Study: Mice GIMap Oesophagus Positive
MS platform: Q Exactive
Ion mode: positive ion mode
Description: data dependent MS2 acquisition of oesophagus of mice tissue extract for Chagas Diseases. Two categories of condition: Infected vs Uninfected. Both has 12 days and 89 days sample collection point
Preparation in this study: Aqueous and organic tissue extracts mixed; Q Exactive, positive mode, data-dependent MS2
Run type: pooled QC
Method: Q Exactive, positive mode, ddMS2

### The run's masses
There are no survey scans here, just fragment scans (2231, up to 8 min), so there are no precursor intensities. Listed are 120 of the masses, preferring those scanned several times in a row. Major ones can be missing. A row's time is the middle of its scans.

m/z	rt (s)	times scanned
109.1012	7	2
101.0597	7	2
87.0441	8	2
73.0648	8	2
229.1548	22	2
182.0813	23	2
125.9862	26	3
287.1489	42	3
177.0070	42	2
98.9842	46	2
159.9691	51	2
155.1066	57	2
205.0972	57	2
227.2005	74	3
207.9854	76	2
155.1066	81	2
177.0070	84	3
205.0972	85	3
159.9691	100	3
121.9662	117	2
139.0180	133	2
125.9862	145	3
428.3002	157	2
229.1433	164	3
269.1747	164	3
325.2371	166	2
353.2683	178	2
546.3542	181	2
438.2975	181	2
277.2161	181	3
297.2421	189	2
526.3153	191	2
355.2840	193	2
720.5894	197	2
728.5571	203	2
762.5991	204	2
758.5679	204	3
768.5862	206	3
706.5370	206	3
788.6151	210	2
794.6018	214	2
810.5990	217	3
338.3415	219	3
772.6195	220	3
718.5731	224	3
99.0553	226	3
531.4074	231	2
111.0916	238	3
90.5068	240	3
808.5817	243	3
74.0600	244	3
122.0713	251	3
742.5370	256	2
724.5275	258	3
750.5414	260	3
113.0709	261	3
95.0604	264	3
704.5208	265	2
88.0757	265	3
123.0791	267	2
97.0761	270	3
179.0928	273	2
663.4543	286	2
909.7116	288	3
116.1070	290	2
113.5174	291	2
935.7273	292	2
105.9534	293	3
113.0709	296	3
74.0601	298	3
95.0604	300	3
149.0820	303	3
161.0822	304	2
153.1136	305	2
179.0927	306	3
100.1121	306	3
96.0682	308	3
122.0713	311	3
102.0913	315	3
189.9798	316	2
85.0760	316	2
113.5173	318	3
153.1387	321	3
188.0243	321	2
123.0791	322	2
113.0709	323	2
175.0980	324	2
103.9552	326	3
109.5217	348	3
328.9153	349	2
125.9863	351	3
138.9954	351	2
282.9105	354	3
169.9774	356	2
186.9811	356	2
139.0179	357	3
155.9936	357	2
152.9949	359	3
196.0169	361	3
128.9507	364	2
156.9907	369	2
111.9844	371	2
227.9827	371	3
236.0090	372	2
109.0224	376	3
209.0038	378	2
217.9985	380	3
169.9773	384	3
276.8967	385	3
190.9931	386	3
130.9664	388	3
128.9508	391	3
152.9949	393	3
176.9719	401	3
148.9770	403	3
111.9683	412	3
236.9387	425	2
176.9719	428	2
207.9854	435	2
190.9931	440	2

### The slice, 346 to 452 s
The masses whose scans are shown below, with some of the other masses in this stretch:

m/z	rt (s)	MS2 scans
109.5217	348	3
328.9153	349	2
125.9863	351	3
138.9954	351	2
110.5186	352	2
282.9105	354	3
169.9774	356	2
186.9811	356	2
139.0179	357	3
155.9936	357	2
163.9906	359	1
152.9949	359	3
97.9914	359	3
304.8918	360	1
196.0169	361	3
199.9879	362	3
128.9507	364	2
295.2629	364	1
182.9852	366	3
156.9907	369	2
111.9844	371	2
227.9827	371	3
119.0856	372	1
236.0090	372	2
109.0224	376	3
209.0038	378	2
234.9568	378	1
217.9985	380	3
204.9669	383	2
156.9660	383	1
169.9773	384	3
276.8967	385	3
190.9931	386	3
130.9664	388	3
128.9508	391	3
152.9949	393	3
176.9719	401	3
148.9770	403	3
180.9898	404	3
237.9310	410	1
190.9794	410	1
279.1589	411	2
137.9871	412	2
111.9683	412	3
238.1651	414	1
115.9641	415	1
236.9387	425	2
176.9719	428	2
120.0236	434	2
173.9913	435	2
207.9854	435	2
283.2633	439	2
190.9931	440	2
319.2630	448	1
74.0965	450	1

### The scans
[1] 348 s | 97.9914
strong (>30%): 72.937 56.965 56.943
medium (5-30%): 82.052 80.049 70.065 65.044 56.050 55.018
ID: No confident match or formula.

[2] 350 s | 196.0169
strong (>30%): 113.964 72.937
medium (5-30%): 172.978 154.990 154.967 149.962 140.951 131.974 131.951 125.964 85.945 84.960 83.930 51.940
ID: Likely inorganic or metal-containing ion. Estimated probability 0.80.

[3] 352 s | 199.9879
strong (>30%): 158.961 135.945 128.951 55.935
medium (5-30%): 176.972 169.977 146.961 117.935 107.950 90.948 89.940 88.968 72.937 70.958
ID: Likely inorganic or metal-containing ion. Estimated probability 0.80.

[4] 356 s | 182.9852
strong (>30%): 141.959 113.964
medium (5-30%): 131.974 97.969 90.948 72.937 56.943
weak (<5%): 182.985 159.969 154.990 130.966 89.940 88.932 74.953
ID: Likely inorganic or metal-containing ion. Estimated probability 0.80.

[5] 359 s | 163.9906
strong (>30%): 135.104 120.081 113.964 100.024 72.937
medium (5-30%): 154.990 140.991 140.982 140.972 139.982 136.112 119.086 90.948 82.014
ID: Not annotated.

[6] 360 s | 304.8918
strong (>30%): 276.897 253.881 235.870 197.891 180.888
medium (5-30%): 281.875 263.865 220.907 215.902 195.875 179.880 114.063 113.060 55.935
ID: Likely inorganic or metal-containing ion. Estimated probability 0.80.

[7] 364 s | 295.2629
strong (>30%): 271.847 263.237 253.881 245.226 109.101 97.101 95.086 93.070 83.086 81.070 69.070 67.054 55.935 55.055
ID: Ion formula C19H35O2+; adduct and structure open. Estimated probability 1.00. Likely class: Fatty Acyls.
Peaks:
55.055: C4H7+
67.054: C5H7+
69.070: C5H9+
81.070: C6H9+
83.086: C6H11+
93.070: C7H9+
95.086: C7H11+
97.101: C7H13+
109.101: C8H13+
245.226: C18H29+
263.237: C18H31O+ (loss of CH4O)

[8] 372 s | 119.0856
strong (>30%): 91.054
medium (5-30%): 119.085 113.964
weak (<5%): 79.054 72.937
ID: Ion formula C9H11+; adduct and structure open. Estimated probability 1.00.
Peaks:
91.054: C7H7+ (loss of C2H4)
119.085: C9H11+ (precursor)

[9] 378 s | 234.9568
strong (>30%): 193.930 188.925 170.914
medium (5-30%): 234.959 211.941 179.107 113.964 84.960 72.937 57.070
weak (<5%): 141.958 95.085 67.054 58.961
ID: Likely inorganic or metal-containing ion. Estimated probability 0.80.

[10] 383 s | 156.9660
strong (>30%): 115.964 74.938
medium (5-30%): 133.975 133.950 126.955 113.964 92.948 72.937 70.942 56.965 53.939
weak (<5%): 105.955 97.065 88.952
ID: Likely inorganic or metal-containing ion. Estimated probability 0.80.

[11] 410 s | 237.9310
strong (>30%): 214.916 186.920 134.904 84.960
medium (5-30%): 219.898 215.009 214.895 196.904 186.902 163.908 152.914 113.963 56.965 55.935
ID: Likely inorganic or metal-containing ion. Estimated probability 0.65.

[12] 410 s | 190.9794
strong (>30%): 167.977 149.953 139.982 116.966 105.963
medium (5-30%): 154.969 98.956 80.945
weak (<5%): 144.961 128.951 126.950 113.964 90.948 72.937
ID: Likely inorganic or metal-containing ion. Estimated probability 0.80.

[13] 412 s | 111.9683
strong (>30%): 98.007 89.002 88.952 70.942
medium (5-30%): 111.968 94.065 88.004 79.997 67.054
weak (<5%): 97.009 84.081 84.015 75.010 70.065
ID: No confident match or formula.

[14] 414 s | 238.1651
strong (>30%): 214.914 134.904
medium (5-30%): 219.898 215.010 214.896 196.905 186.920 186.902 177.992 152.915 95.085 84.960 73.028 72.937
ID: No confident match or formula.

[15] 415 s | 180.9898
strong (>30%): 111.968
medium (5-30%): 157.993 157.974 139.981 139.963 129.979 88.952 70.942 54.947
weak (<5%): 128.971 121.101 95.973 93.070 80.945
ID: Likely inorganic or metal-containing ion. Estimated probability 0.80.

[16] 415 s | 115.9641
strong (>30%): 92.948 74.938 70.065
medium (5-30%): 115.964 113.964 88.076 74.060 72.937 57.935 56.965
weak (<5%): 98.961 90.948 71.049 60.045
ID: Reads as nickel adduct ion (NiC2H4NO+). Estimated probability 0.82.

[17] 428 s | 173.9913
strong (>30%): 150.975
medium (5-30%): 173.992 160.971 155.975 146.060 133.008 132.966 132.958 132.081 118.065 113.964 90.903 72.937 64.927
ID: Likely inorganic or metal-containing ion. Estimated probability 0.80.

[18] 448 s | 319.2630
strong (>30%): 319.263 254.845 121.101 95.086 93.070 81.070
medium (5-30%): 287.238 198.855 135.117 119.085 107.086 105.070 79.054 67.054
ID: Ion formula C21H35O2+; adduct and structure open. Estimated probability 1.00.
Peaks:
67.054: C5H7+
79.054: C6H7+
81.070: C6H9+
93.070: C7H9+
95.086: C7H11+
105.070: C8H9+
107.086: C8H11+
119.085: C9H11+
121.101: C9H13+
135.117: C10H15+
319.263: C21H35O2+ (precursor)

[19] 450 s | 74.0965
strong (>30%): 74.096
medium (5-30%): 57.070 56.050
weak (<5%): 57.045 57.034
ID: Ion formula C4H12N+; adduct and structure open.

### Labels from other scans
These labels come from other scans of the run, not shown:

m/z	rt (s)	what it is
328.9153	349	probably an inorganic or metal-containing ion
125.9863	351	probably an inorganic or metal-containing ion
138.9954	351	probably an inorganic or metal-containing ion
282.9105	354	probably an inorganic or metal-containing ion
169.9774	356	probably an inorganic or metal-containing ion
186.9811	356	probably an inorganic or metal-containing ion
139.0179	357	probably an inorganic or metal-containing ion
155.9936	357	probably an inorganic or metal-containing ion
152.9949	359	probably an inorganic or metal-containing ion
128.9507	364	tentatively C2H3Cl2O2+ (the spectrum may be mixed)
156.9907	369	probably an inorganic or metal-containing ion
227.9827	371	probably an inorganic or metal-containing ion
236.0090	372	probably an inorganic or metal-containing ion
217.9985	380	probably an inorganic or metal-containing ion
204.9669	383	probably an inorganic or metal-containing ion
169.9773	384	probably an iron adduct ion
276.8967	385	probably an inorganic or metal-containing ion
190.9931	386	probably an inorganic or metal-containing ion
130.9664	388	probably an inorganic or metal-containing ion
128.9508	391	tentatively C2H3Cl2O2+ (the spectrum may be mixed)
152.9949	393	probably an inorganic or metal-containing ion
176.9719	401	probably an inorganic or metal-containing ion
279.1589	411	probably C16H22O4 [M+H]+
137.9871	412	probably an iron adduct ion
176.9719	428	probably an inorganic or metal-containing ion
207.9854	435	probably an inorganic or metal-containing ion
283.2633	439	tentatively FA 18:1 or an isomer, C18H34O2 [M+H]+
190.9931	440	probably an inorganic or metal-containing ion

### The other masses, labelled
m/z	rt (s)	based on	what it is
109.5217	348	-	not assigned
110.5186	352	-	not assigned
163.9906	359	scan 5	not assigned
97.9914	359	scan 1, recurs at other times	not assigned (perhaps background, or a peak's tail)
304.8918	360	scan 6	probably an inorganic or metal-containing ion
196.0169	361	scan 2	probably an inorganic or metal-containing ion
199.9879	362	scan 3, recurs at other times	probably an inorganic or metal-containing ion (perhaps background, or a peak's tail)
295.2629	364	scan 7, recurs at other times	C19H35O2+ (perhaps background, or a peak's tail)
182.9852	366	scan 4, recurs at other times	probably an inorganic or metal-containing ion (perhaps background, or a peak's tail)
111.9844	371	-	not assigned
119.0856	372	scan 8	C9H11+
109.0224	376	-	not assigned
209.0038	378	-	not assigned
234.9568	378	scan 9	probably an inorganic or metal-containing ion
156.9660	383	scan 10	probably an inorganic or metal-containing ion
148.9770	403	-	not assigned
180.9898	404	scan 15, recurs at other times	probably an inorganic or metal-containing ion (perhaps background, or a peak's tail)
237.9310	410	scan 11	probably an inorganic or metal-containing ion
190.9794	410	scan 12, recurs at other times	probably an inorganic or metal-containing ion (perhaps background, or a peak's tail)
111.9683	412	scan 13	not assigned
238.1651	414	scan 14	not assigned
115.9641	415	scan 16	probably a nickel adduct ion
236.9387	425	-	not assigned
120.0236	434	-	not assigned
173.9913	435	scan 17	probably an inorganic or metal-containing ion
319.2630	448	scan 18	C21H35O2+
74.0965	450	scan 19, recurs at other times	probably C4H12N+ (perhaps background, or a peak's tail)